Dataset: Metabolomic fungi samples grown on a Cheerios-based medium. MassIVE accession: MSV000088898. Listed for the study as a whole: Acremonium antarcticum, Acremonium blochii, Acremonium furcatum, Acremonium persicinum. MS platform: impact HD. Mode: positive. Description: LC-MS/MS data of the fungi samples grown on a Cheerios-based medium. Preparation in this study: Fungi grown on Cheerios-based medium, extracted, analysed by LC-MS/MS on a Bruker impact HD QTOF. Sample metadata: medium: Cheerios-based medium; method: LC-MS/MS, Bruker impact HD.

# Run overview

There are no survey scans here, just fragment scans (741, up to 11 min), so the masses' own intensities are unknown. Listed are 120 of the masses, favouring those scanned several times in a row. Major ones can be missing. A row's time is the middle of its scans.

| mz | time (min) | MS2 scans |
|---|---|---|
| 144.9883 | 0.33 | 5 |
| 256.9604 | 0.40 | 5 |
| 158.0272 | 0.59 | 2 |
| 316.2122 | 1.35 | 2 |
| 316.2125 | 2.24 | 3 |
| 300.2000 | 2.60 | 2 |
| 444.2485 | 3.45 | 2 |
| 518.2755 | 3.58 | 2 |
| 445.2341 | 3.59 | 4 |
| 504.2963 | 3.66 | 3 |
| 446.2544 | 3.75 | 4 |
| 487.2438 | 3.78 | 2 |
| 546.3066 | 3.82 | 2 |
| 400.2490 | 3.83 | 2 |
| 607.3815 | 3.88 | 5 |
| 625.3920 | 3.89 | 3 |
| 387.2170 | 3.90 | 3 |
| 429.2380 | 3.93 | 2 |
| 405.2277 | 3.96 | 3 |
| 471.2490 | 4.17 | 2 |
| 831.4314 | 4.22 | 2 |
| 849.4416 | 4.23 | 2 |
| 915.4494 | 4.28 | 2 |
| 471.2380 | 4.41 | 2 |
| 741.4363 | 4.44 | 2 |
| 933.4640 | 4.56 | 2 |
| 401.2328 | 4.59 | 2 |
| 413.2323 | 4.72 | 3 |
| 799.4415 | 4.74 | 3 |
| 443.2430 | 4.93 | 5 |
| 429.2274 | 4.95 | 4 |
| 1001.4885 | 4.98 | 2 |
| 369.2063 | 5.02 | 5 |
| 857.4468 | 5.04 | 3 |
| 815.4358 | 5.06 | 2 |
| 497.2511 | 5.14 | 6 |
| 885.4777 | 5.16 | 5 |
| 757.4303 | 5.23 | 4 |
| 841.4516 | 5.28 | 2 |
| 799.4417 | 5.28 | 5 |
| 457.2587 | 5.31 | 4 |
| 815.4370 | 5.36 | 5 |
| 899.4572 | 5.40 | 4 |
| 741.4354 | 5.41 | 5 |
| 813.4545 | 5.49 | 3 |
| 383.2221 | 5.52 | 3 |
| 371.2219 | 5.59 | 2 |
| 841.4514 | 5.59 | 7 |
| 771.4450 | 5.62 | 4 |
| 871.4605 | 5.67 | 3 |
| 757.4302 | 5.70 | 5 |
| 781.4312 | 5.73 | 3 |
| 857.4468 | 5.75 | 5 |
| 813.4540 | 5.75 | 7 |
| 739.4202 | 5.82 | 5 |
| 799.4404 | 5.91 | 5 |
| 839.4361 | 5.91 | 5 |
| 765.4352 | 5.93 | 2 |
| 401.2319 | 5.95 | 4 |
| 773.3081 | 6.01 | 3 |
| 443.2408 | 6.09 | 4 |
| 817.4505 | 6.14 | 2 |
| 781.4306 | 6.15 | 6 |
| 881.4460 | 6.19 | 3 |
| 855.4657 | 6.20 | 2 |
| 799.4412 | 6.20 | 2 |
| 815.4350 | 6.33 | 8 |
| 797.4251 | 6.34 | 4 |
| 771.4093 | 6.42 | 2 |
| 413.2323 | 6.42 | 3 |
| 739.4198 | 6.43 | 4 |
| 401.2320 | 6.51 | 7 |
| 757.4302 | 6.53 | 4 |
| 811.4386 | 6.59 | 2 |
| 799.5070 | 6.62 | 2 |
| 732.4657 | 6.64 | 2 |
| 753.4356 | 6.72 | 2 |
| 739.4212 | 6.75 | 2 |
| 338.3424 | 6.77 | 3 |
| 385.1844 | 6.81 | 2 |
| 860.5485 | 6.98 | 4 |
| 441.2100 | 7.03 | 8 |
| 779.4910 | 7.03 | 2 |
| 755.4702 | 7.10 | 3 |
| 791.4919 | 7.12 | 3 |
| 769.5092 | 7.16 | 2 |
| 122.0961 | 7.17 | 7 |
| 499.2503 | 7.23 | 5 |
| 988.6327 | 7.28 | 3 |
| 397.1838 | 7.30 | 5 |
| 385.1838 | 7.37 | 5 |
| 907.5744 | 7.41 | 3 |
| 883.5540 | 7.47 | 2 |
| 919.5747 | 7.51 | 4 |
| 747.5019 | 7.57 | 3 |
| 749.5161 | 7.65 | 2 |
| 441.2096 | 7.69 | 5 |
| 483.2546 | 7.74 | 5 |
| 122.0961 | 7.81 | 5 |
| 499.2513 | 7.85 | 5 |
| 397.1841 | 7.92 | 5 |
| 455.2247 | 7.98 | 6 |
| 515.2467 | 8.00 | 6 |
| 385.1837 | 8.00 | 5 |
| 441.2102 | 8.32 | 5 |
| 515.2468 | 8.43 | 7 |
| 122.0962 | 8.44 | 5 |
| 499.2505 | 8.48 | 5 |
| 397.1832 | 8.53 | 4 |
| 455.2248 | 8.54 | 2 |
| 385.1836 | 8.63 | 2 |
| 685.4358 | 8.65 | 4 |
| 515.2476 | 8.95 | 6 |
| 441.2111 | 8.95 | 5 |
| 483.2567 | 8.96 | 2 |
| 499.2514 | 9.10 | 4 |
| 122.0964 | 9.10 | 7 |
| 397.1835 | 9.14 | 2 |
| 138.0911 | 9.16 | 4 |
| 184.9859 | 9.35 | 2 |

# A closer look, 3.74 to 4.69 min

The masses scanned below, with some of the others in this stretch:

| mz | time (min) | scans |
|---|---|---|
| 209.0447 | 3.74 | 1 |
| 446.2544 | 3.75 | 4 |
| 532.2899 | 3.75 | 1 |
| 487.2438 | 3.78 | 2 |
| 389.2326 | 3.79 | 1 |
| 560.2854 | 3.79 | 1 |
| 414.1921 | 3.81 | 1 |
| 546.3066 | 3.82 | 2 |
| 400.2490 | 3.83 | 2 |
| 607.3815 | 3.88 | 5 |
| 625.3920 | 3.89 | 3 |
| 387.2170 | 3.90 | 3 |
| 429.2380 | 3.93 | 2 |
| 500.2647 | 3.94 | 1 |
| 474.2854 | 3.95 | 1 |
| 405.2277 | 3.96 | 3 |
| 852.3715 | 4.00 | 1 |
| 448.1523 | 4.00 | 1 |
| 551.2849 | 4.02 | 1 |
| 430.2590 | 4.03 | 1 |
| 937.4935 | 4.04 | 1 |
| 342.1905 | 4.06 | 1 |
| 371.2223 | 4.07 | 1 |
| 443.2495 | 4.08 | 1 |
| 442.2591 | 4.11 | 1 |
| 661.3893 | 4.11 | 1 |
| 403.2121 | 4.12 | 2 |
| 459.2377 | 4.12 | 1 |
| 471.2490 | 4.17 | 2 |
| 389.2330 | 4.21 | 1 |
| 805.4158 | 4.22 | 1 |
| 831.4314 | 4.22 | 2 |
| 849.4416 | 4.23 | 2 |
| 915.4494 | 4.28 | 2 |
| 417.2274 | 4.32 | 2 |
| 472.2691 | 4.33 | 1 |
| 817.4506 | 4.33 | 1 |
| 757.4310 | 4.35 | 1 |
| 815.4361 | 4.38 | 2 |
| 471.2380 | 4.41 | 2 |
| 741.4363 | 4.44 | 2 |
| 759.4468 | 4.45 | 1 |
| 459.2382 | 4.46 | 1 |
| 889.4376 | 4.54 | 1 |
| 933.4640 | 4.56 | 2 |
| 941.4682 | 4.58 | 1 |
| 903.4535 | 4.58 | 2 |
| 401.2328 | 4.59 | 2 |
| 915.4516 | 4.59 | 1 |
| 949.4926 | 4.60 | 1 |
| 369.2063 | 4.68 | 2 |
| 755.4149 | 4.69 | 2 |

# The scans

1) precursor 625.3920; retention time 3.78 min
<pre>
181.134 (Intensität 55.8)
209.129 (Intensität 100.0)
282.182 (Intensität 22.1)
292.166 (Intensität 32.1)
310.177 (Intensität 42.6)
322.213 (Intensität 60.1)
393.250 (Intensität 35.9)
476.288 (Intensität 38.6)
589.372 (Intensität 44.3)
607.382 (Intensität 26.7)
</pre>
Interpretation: Ion C30H53N6O8+, likely [M+H]+ of C30H52N6O8; structure open. Estimated probability 0.74.
Assigned peaks:
  607.382: C30H51N6O7+ (H2O lost)
  589.372: C30H49N6O6+ (2 H2O lost)
  322.213: C17H28N3O3+
  310.177: C15H24N3O4+
  292.166: C15H22N3O3+
  282.182: C14H24N3O3+
  209.129: C11H17N2O2+
  181.134: C10H17N2O+

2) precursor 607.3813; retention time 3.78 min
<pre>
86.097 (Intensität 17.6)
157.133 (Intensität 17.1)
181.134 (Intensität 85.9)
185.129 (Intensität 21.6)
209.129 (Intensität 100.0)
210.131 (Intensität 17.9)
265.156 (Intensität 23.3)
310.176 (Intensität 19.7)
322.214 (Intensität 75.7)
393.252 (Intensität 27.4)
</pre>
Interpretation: Elutes with scan 1, and the two masses fit one molecule, C30H52N6O8, as [M+H]+ there and [M+H-H2O]+ here. So this ion is probably C30H51N6O7+.
Candidates for C30H50N6O7 [M+H]+, with the chance of each:
  fusahexin, CC(C)CC1NC(=O)C(C)NC(=O)C(CC(C)C)NC(=O)C(CC(C)C)NC(=O)C2CCC3OC(C)C(NC1=O)C(=O)N32 (0.15)
  other (0.85)
Assigned peaks:
  393.252: C20H33N4O4+
  310.176: C15H24N3O4+
  265.156: C14H21N2O3+
  209.129: C11H17N2O2+
  185.129: C9H17N2O2+
  181.134: C10H17N2O+
  157.133: C8H17N2O+
  86.097: C5H12N+

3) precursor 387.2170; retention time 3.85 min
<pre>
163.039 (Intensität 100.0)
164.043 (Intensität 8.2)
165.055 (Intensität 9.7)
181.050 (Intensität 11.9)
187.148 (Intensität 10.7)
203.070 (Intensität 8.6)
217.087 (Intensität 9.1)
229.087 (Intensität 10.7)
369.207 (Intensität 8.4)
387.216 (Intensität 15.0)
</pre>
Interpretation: Composition C23H31O5+; not identified further. Estimated probability 0.99. Class: Benzofurans.
Assigned peaks:
  387.216: C23H31O5+ precursor
  369.207: C23H29O4+ (H2O lost)
  229.087: C14H13O3+
  217.087: C13H13O3+
  203.070: C12H11O3+
  187.148: C14H19+
  181.050: C9H9O4+
  165.055: C9H9O3+
  163.039: C9H7O3+

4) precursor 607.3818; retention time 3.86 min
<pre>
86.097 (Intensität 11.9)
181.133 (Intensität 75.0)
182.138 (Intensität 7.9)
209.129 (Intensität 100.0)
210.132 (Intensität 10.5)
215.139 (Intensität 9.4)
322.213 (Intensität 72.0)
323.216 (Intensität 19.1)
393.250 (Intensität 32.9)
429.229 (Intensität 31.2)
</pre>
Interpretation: Elutes with scan 1, and together they fit one molecule, C30H52N6O8, as [M+H]+ there and [M+H-H2O]+ here. So this ion is probably C30H51N6O7+.
Candidates for C30H50N6O7 [M+H]+, with the chance of each:
  fusahexin, CC(C)CC1NC(=O)C(C)NC(=O)C(CC(C)C)NC(=O)C(CC(C)C)NC(=O)C2CCC3OC(C)C(NC1=O)C(=O)N32 (0.10)
  CCC(C)C1NC(=O)C2CC=CN2C(=O)C(C(C)O)NC(=O)C(CC(C)C)NC(=O)C(C)NC(=O)C(CC(C)C)NC1=O (in silico) (0.07)
  other (0.83)
Assigned peaks:
  429.229: C25H33O6+
  393.250: C20H33N4O4+
  322.213: C17H28N3O3+
  215.139: C10H19N2O3+
  209.129: C11H17N2O2+
  181.133: C10H17N2O+
  86.097: C5H12N+

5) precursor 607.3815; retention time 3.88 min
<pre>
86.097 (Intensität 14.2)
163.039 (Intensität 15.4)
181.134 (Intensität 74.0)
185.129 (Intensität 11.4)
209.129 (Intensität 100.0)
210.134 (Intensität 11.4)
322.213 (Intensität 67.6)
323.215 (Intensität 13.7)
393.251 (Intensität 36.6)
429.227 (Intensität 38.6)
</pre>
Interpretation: Elutes with scan 1, and together they fit one molecule, C30H52N6O8, as [M+H]+ there and [M+H-H2O]+ here. That would make the ion C30H51N6O7+.
Candidates for C30H50N6O7 [M+H]+, with the chance of each:
  fusahexin, CC(C)CC1NC(=O)C(C)NC(=O)C(CC(C)C)NC(=O)C(CC(C)C)NC(=O)C2CCC3OC(C)C(NC1=O)C(=O)N32 (0.10)
  CCC(C)C1NC(=O)C2CC=CN2C(=O)C(C(C)O)NC(=O)C(CC(C)C)NC(=O)C(C)NC(=O)C(CC(C)C)NC1=O (in silico) (0.07)
  other (0.83)
Assigned peaks:
  429.227: C25H33O6+
  393.251: C20H33N4O4+
  322.213: C17H28N3O3+
  209.129: C11H17N2O2+
  185.129: C9H17N2O2+
  181.134: C10H17N2O+
  163.039: C9H7O3+
  86.097: C5H12N+

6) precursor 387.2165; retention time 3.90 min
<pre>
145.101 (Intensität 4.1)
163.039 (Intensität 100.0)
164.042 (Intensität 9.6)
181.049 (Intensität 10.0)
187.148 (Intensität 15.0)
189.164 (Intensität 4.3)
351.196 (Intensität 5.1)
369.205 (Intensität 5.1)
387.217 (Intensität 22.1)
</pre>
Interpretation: Composition C23H31O5+; not identified further. Estimated probability 0.99.
Assigned peaks:
  387.217: C23H31O5+ precursor
  369.205: C23H29O4+ (H2O lost)
  351.196: C23H27O3+ (2 H2O lost)
  189.164: C14H21+
  187.148: C14H19+
  181.049: C9H9O4+
  163.039: C9H7O3+
  145.101: C11H13+

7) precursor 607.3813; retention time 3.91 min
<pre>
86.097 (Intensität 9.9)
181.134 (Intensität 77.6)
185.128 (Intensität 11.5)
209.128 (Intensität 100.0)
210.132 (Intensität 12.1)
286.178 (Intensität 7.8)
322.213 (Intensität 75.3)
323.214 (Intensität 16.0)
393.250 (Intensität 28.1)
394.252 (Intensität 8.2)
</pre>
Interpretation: Comes out with scan 1, and the two masses fit one molecule, C30H52N6O8, as [M+H]+ there and [M+H-H2O]+ here. The ion is then C30H51N6O7+.
Candidates for C30H50N6O7 [M+H]+, with the chance of each:
  fusahexin, CC(C)CC1NC(=O)C(C)NC(=O)C(CC(C)C)NC(=O)C(CC(C)C)NC(=O)C2CCC3OC(C)C(NC1=O)C(=O)N32 (0.10)
  CCC(C)C1NC(=O)C2CC=CN2C(=O)C(C(C)O)NC(=O)C(CC(C)C)NC(=O)C(C)NC(=O)C(CC(C)C)NC1=O (in silico) (0.07)
  other (0.83)
Assigned peaks:
  393.250: C20H33N4O4+
  322.213: C17H28N3O3+
  209.128: C11H17N2O2+
  185.128: C9H17N2O2+
  181.134: C10H17N2O+
  86.097: C5H12N+

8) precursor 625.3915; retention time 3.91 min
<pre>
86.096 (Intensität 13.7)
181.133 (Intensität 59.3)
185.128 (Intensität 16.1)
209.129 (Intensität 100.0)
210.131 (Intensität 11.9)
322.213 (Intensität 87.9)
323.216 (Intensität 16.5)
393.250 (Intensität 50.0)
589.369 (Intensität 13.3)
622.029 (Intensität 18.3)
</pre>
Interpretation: Best ion formula, uncertain: C30H53N6O8+. Estimated probability 0.65.
Assigned peaks:
  589.369: C30H49N6O6+ (2 H2O lost)
  322.213: C17H28N3O3+
  209.129: C11H17N2O2+
  185.128: C9H17N2O2+
  181.133: C10H17N2O+
  86.096: C5H12N+

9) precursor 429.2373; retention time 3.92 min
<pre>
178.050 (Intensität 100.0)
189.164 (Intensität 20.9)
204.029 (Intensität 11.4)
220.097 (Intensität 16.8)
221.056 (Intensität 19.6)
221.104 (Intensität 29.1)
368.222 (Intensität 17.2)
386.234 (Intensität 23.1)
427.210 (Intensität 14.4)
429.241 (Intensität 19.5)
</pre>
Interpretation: Ion C24H33N2O5+, likely [M+H]+ of C24H32N2O5; structure open. Estimated probability 0.99. Class: Isoindoles and derivatives.
Assigned peaks:
  429.241: C24H33N2O5+ precursor
  386.234: C23H32NO4+ (HNCO lost)
  368.222: C23H30NO3+ (CH3NO2 lost)
  221.056: C10H9N2O4+
  220.097: C12H14NO3+
  204.029: C10H6NO4+
  189.164: C14H21+
  178.050: C9H8NO3+

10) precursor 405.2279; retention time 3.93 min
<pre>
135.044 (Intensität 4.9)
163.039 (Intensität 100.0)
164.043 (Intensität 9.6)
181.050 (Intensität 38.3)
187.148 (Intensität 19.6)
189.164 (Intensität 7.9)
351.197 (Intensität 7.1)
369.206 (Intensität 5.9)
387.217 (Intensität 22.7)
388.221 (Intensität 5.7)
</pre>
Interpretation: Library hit: c12c(O)cc(CO)c(C=O)c1OC1(C2)C(C)CCC2C(C)(C)C(O)C(O)CC21C; C23H32O6; [M+H]+. Class: Benzofurans.
Assigned peaks:
  387.217: C23H31O5+ (H2O lost)
  369.206: C23H29O4+ (2 H2O lost)
  351.197: C23H27O3+ (3 H2O lost)
  189.164: C14H21+
  187.148: C14H19+
  181.050: C9H9O4+
  163.039: C9H7O3+
  135.044: C8H7O2+

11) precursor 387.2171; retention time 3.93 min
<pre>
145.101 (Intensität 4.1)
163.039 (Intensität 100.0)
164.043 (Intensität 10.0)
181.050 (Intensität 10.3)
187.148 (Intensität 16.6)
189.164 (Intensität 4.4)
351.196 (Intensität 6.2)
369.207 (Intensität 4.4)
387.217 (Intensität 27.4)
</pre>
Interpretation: Comes out with scan 10, and the two masses fit one molecule, C23H32O6, as [M+H]+ there and [M+H-H2O]+ here. So this ion is probably C23H31O5+.
Assigned peaks:
  387.217: C23H31O5+ precursor
  369.207: C23H29O4+ (H2O lost)
  351.196: C23H27O3+ (2 H2O lost)
  189.164: C14H21+
  187.148: C14H19+
  181.050: C9H9O4+
  163.039: C9H7O3+
  145.101: C11H13+

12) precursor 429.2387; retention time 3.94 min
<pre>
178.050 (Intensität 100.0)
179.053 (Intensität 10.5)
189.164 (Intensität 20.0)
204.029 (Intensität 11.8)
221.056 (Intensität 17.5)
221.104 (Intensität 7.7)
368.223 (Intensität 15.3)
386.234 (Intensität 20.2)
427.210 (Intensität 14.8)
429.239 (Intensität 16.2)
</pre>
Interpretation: Ion C24H33N2O5+, likely [M+H]+ of C24H32N2O5; structure open. Estimated probability 0.99. Class: Isoindoles and derivatives.
Assigned peaks:
  429.239: C24H33N2O5+ precursor
  386.234: C23H32NO4+ (HNCO lost)
  368.223: C23H30NO3+ (CH3NO2 lost)
  221.056: C10H9N2O4+
  204.029: C10H6NO4+
  189.164: C14H21+
  178.050: C9H8NO3+

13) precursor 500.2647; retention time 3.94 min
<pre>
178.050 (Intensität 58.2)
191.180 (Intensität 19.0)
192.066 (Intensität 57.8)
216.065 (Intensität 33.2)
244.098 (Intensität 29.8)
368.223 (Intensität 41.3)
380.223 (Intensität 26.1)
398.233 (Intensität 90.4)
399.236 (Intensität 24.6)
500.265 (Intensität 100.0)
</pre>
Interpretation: Ion C28H38NO7+, likely [M+H]+ of C28H37NO7; structure open. Estimated probability 0.98. Class: Isoindoles and derivatives.
Assigned peaks:
  500.265: C28H38NO7+ precursor
  398.233: C24H32NO4+
  380.223: C24H30NO3+
  368.223: C23H30NO3+
  244.098: C14H14NO3+
  216.065: C12H10NO3+
  192.066: C10H10NO3+
  191.180: C14H23+
  178.050: C9H8NO3+

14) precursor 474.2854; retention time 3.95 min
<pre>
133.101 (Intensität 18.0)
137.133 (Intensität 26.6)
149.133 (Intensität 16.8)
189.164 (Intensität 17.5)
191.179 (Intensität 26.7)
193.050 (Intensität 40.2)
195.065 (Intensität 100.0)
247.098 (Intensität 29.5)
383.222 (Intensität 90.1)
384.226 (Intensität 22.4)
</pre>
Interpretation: Ion C27H40NO6+, likely [M+NH4]+ of C27H36O6; structure open. Estimated probability 0.86.
Assigned peaks:
  383.222: C24H31O4+ (C3H9NO2 lost)
  247.098: C14H15O4+
  195.065: C10H11O4+
  193.050: C10H9O4+
  191.179: C14H23+
  189.164: C14H21+
  149.133: C11H17+
  137.133: C10H17+
  133.101: C10H13+

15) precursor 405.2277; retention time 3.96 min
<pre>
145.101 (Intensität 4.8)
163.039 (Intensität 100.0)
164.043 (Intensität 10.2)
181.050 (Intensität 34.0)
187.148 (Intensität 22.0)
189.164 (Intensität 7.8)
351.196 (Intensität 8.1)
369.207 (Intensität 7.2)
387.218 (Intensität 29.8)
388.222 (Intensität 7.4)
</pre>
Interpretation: C23H32O6, [M+H]+, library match (level 2). SMILES CC1CCC2C(C)(C)C(O)C(O)CC2(C)C12Cc1c(O)cc(CO)c(C=O)c1O2. Belongs to Organoheterocyclic compounds / Benzofurans.
Assigned peaks:
  387.218: C23H31O5+ (H2O lost)
  369.207: C23H29O4+ (2 H2O lost)
  351.196: C23H27O3+ (3 H2O lost)
  189.164: C14H21+
  187.148: C14H19+
  181.050: C9H9O4+
  163.039: C9H7O3+
  145.101: C11H13+

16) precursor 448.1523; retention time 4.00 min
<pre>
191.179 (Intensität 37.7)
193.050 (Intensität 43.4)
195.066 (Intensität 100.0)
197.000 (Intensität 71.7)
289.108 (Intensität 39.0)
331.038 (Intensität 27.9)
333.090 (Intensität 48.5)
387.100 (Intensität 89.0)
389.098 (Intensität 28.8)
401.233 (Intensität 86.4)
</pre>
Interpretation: Unknown.

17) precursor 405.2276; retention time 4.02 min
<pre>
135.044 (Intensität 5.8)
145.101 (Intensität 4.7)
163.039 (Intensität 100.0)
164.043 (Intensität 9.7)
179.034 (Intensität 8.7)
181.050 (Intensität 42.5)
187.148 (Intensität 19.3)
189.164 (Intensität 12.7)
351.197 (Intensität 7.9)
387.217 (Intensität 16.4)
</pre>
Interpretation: Level 2: C23H32O6 | [M+H]+ | CC1CCC2C(C)(C)C(O)C(O)CC2(C)C12Cc1c(O)cc(CO)c(C=O)c1O2.
Assigned peaks:
  387.217: C23H31O5+ (H2O lost)
  351.197: C23H27O3+ (3 H2O lost)
  189.164: C14H21+
  187.148: C14H19+
  181.050: C9H9O4+
  163.039: C9H7O3+
  145.101: C11H13+
  135.044: C8H7O2+

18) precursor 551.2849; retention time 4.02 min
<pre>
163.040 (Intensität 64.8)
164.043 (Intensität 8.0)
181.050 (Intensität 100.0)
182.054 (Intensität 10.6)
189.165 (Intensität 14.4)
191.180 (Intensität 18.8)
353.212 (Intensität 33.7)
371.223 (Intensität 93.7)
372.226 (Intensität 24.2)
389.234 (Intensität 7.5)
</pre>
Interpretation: Ion C29H43O10+, likely [M+H]+ of C29H42O10; structure open. Estimated probability 0.94.
Candidates for C29H42O10 [M+H]+, with the chance of each:
  Stachyboside A, CC1CCC2C(C)(C)C(O)CCC2(C)C12Cc1c(O)cc(COC3OC(CO)C(O)C(O)C3O)c(C=O)c1O2 (0.28)
  other (0.72)
Assigned peaks:
  389.234: C23H33O5+
  371.223: C23H31O4+
  353.212: C23H29O3+
  191.180: C14H23+
  189.165: C14H21+
  181.050: C9H9O4+
  163.040: C9H7O3+

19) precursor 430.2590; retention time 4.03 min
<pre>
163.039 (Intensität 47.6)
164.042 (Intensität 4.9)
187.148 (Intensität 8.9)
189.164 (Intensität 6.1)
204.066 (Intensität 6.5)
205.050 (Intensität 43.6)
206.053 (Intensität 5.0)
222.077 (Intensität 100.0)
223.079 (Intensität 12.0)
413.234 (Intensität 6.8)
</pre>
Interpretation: [M+H]+ of C25H35NO5; probably Stachybotramide, CC1CCC2C(C)(C)C(O)CCC2(C)C12Cc1c(O)cc3c(c1O2)CN(CCO)C3=O or a near isomer. Estimated probability 0.77.
Assigned peaks:
  413.234: C25H33O5+ (NH3 lost)
  222.077: C11H12NO4+
  205.050: C11H9O4+
  204.066: C11H10NO3+
  189.164: C14H21+
  187.148: C14H19+
  163.039: C9H7O3+

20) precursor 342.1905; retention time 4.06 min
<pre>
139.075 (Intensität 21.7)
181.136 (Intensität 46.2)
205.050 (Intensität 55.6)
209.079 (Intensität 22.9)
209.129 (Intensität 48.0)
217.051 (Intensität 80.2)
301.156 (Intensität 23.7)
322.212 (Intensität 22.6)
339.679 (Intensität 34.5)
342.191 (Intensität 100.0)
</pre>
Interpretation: Unknown.

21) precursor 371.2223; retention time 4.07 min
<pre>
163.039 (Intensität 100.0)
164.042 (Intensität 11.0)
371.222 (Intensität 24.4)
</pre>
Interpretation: Composition C23H31O4+; not identified further. Estimated probability 1.00.
Assigned peaks:
  371.222: C23H31O4+ precursor
  163.039: C9H7O3+

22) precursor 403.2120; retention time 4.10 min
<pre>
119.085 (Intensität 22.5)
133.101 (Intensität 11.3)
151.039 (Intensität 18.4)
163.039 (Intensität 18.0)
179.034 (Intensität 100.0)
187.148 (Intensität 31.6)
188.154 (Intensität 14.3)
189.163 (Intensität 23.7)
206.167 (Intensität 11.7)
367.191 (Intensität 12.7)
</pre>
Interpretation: [M+H]+ of C23H30O6; a weak lead is Stachybotrane C, CC1CCC2C(C)(C)C(O)C(O)CC2(C)C12Cc1c(O)cc3c(c1O2)COC3=O or something close to it. Estimated probability 0.50.
Assigned peaks:
  367.191: C23H27O4+ (2 H2O lost)
  189.163: C14H21+
  187.148: C14H19+
  179.034: C9H7O4+
  163.039: C9H7O3+
  151.039: C8H7O3+
  133.101: C10H13+
  119.085: C9H11+

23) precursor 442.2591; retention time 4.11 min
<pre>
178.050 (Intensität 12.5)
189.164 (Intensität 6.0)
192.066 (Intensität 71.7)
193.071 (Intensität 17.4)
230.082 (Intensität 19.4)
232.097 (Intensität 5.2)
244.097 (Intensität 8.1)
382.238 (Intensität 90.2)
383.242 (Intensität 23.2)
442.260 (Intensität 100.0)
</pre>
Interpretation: Ion C26H36NO5+, likely [M+H]+ of C26H35NO5; structure open. Estimated probability 1.00.
Assigned peaks:
  442.260: C26H36NO5+ precursor
  382.238: C24H32NO3+ (C2H4O2 lost)
  244.097: C14H14NO3+
  232.097: C13H14NO3+
  230.082: C13H12NO3+
  192.066: C10H10NO3+
  189.164: C14H21+
  178.050: C9H8NO3+

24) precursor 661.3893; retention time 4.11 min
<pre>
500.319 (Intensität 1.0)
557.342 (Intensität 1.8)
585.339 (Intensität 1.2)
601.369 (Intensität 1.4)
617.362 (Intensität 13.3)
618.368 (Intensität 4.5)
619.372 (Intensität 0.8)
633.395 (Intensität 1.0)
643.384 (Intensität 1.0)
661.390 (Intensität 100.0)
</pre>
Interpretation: Ion C31H54N6NaO8+, likely [M+Na]+ of C31H54N6O8; structure open. Estimated probability 0.87.
Assigned peaks:
  661.390: C31H54N6NaO8+ precursor
  643.384: C31H52N6NaO7+ (H2O lost)
  633.395: C30H54N6NaO7+ (CO lost)
  601.369: C29H50N6NaO6+ (C2H4O2 lost)

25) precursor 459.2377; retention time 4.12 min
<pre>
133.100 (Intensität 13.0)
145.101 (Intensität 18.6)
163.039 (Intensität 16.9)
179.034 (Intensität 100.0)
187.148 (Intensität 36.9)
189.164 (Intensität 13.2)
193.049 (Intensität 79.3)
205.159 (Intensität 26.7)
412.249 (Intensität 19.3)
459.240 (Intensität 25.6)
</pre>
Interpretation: Ion C26H35O7+, likely [M+H]+ of C26H34O7; structure open. Estimated probability 0.82.
Assigned peaks:
  459.240: C26H35O7+ precursor
  205.159: C14H21O+
  193.049: C10H9O4+
  189.164: C14H21+
  187.148: C14H19+
  179.034: C9H7O4+
  163.039: C9H7O3+
  145.101: C11H13+
  133.100: C10H13+

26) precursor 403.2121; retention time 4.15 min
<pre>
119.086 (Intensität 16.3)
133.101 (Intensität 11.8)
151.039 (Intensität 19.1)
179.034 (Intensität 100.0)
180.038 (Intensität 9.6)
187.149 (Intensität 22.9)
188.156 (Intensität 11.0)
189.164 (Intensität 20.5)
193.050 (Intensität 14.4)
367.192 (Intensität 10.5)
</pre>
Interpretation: Composition C23H31O6+; not identified further. Estimated probability 1.00.
Assigned peaks:
  367.192: C23H27O4+ (2 H2O lost)
  193.050: C10H9O4+
  189.164: C14H21+
  187.149: C14H19+
  179.034: C9H7O4+
  151.039: C8H7O3+
  133.101: C10H13+
  119.086: C9H11+

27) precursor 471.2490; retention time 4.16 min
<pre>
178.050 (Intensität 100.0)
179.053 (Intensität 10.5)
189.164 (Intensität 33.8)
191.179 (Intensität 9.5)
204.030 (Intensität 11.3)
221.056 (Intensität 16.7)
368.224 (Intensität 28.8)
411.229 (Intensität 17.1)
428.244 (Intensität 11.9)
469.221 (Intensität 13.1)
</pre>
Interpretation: Ion C26H35N2O6+, likely [M+H]+ of C26H34N2O6; structure open. Estimated probability 0.99.
Candidates for C26H34N2O6 [M+H]+, with the chance of each:
  CC(=O)OC1CCC2(C)C(CCC(C)C23Cc2c(O)cc4c(c2O3)CN(C(N)=O)C4=O)C1(C)C (in silico) (0.07)
  CC(=O)OC1CCC23Oc4c(c(O)cc5c4CN(C(N)=O)C5=O)CC2(C)C(C)CCC3C1(C)C (in silico) (0.04)
  other (0.89)
Assigned peaks:
  428.244: C25H34NO5+ (HNCO lost)
  411.229: C24H31N2O4+ (C2H4O2 lost)
  368.224: C23H30NO3+
  221.056: C10H9N2O4+
  204.030: C10H6NO4+
  191.179: C14H23+
  189.164: C14H21+
  178.050: C9H8NO3+

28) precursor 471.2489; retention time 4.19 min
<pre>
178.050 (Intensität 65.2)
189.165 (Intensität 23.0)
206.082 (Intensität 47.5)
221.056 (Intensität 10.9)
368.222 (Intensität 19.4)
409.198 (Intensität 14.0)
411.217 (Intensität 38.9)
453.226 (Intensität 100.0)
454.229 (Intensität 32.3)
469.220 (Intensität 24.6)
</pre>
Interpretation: Ion C26H35N2O6+, likely [M+H]+ of C26H34N2O6; structure open. A better scan would help confirm this. Estimated probability 0.93.
Assigned peaks:
  411.217: C25H31O5+ (CH4N2O lost)
  409.198: C25H29O5+ (CH6N2O lost)
  368.222: C23H30NO3+
  221.056: C10H9N2O4+
  206.082: C11H12NO3+
  189.165: C14H21+
  178.050: C9H8NO3+

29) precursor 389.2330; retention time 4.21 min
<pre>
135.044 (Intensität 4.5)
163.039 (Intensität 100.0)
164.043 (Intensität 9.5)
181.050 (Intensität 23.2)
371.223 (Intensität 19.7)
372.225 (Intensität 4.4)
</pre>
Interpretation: [M+H]+ of C23H32O5; a weak lead is Mer-NF5003E, CC1CCC2C(C)(C)C(O)CCC2(C)C12Cc1c(O)cc(CO)c(C=O)c1O2 or something close to it. Estimated probability 0.61.
Candidates for C23H32O5 [M+H]+, with the chance of each:
  Mer-NF5003E, CC1CCC2C(C)(C)C(O)CCC2(C)C12Cc1c(O)cc(CO)c(C=O)c1O2 (0.35)
  Myrothecisin D, CC1CCC2C(=CCC(O)C2(C)C)C1(C)Cc1c(O)cc(CO)c(C=O)c1O (0.19)
  CC1CCC2C(C)(C)C(O)CCC2(C)C12Cc1c(cc(CO)c(C=O)c1O)O2 (0.13)
  other (0.33)
Assigned peaks:
  371.223: C23H31O4+ (H2O lost)
  181.050: C9H9O4+
  163.039: C9H7O3+
  135.044: C8H7O2+

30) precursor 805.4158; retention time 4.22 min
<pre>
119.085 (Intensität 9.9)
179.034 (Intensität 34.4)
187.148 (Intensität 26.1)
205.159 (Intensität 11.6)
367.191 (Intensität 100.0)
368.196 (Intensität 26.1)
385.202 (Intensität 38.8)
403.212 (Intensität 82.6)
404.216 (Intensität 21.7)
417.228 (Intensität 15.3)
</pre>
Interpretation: Composition C46H61O12+; not identified further. Estimated probability 0.99.
Assigned peaks:
  417.228: C24H33O6+
  403.212: C23H31O6+
  385.202: C23H29O5+
  367.191: C23H27O4+
  205.159: C14H21O+
  187.148: C14H19+
  179.034: C9H7O4+
  119.085: C9H11+

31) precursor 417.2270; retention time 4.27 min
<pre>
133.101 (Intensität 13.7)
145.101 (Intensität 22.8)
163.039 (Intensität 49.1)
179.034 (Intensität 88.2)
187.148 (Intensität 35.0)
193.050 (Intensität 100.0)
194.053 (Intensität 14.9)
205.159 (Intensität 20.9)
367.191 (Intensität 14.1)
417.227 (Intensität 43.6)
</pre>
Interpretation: Ion C24H33O6+, likely [M+H]+ of C24H32O6; structure open. Estimated probability 0.84.
Assigned peaks:
  417.227: C24H33O6+ precursor
  367.191: C23H27O4+
  205.159: C14H21O+
  193.050: C10H9O4+
  187.148: C14H19+
  179.034: C9H7O4+
  163.039: C9H7O3+
  145.101: C11H13+
  133.101: C10H13+

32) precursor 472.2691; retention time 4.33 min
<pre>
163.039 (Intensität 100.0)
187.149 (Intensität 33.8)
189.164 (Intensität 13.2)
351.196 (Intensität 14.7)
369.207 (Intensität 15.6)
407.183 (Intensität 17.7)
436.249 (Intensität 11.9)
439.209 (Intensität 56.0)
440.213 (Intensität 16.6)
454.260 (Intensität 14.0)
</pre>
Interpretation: Best ion formula, uncertain: C27H38NO6+. Estimated probability 0.82.
Assigned peaks:
  454.260: C27H36NO5+ (H2O lost)
  436.249: C27H34NO4+ (2 H2O lost)
  369.207: C23H29O4+
  351.196: C23H27O3+
  189.164: C14H21+
  187.149: C14H19+
  163.039: C9H7O3+

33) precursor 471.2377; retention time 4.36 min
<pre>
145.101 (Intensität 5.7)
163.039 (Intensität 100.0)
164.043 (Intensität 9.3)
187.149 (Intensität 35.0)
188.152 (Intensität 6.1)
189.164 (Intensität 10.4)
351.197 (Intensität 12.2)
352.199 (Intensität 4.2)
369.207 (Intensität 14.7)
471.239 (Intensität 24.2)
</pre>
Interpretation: Composition C27H35O7+; not identified further. Estimated probability 0.99. Class: Benzofurans.
Assigned peaks:
  471.239: C27H35O7+ precursor
  369.207: C23H29O4+
  351.197: C23H27O3+
  189.164: C14H21+
  187.149: C14H19+
  163.039: C9H7O3+
  145.101: C11H13+

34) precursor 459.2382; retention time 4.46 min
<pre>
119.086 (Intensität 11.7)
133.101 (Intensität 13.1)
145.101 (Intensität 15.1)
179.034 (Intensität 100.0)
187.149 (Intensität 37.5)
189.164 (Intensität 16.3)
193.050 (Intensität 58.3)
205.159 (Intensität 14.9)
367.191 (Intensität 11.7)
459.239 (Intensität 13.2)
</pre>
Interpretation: Ion C26H35O7+, likely [M+H]+ of C26H34O7; structure open. Estimated probability 0.83.
Assigned peaks:
  459.239: C26H35O7+ precursor
  367.191: C23H27O4+ (C3H8O3 lost)
  205.159: C14H21O+
  193.050: C10H9O4+
  189.164: C14H21+
  187.149: C14H19+
  179.034: C9H7O4+
  145.101: C11H13+
  133.101: C10H13+
  119.086: C9H11+

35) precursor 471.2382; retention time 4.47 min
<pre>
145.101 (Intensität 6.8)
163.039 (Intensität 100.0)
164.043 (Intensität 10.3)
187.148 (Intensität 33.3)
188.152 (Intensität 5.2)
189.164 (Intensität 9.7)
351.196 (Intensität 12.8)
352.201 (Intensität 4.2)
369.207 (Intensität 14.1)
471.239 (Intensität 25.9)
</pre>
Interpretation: Composition C27H35O7+; not identified further. Estimated probability 0.99. Class: Benzofurans.
Assigned peaks:
  471.239: C27H35O7+ precursor
  369.207: C23H29O4+
  351.196: C23H27O3+
  189.164: C14H21+
  187.148: C14H19+
  163.039: C9H7O3+
  145.101: C11H13+

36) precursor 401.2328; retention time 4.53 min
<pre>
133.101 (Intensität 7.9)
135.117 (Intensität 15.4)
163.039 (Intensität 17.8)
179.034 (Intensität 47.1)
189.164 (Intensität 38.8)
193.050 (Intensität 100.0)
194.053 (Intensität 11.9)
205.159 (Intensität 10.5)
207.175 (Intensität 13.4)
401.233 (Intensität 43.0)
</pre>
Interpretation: Composition C24H33O5+; not identified further. Estimated probability 1.00.
Assigned peaks:
  401.233: C24H33O5+ precursor
  207.175: C14H23O+
  205.159: C14H21O+
  193.050: C10H9O4+
  189.164: C14H21+
  179.034: C9H7O4+
  163.039: C9H7O3+
  135.117: C10H15+
  133.101: C10H13+

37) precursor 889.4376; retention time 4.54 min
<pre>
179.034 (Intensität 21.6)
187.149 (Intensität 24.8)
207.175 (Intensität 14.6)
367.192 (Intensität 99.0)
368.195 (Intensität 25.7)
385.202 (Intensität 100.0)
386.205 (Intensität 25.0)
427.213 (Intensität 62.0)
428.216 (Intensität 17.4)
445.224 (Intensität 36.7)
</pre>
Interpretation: Unassigned.

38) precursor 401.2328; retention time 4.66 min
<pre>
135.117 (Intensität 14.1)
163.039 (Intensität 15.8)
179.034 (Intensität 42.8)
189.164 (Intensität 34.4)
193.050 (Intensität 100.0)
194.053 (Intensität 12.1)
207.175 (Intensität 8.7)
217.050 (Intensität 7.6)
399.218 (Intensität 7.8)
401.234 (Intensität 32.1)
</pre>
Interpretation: Ion C24H33O5+, likely [M+H]+ of C24H32O5; structure open. Estimated probability 0.86.
Assigned peaks:
  401.234: C24H33O5+ precursor
  217.050: C12H9O4+
  207.175: C14H23O+
  193.050: C10H9O4+
  189.164: C14H21+
  179.034: C9H7O4+
  163.039: C9H7O3+
  135.117: C10H15+

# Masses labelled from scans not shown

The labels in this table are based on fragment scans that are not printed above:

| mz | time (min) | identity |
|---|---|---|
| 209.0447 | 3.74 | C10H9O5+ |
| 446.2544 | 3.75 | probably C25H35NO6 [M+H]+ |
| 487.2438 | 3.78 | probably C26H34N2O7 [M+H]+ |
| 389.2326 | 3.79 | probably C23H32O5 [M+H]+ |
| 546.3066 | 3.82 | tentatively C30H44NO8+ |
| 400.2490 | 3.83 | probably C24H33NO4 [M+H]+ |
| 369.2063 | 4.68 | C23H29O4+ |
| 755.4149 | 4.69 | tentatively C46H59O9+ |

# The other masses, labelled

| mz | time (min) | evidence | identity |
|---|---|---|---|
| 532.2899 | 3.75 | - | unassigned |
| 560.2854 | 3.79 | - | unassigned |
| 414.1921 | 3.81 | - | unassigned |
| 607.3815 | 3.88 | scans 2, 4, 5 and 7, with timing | probably [M+H-H2O]+ of the molecule that gives 625.3920 (C30H52N6O8) |
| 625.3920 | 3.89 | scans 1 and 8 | probably C30H52N6O8 [M+H]+ |
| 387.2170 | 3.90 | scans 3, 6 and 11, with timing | probably [M+H-H2O]+ of the molecule that gives 405.2277 (C23H32O6) |
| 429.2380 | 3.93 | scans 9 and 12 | probably C24H32N2O5 [M+H]+ |
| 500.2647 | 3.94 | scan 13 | probably C28H37NO7 [M+H]+ |
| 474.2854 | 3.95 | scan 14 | probably C27H36O6 [M+NH4]+ |
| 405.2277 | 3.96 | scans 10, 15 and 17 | putatively CC1CCC2C(C)(C)C(O)C(O)CC2(C)C12Cc1c(O)cc(CO)c(C=O)c1O2, C23H32O6 [M+H]+ |
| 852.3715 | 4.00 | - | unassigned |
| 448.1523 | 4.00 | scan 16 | unassigned |
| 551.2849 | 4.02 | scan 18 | probably C29H42O10 [M+H]+ |
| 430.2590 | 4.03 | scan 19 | likely Stachybotramide or an isomer, C25H35NO5 [M+H]+ |
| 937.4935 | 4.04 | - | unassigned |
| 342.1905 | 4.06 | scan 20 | unassigned |
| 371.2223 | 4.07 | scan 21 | C23H31O4+ |
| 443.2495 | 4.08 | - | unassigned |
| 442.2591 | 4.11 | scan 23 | probably C26H35NO5 [M+H]+ |
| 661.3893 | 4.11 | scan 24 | probably C31H54N6O8 [M+Na]+ |
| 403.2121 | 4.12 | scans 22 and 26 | tentatively Stachybotrane C or an isomer, C23H30O6 [M+H]+ |
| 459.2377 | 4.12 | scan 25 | probably C26H34O7 [M+H]+ |
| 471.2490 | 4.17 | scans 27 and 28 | probably C26H34N2O6 [M+H]+ |
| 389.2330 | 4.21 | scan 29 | tentatively Mer-NF5003E or an isomer, C23H32O5 [M+H]+ |
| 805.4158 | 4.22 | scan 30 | C46H61O12+ |
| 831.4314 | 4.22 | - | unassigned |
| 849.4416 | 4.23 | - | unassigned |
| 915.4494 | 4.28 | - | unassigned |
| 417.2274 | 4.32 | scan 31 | probably C24H32O6 [M+H]+ |
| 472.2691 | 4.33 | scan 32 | tentatively C27H38NO6+ |
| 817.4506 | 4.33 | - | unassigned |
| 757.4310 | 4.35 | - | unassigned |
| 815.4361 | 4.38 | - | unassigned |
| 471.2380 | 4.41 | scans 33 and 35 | C27H35O7+ |
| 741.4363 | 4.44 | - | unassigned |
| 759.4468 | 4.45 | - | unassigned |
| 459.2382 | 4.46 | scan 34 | probably C26H34O7 [M+H]+ |
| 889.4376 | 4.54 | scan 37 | unassigned |
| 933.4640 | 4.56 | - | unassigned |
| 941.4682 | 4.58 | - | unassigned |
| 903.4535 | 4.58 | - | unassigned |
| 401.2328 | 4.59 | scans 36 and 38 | probably C24H32O5 [M+H]+ |
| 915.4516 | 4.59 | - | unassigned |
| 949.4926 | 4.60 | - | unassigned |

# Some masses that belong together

- At 3.89 min, 2 masses probably come from one molecule, C30H52N6O8: 625.3920 [M+H]+ and 607.3815 [M+H-H2O]+.
- At 3.96 min, 2 masses probably come from one molecule, putatively CC1CCC2C(C)(C)C(O)C(O)CC2(C)C12Cc1c(O)cc(CO)c(C=O)c1O2 (C23H32O6): 405.2277 [M+H]+ and 387.2170 [M+H-H2O]+.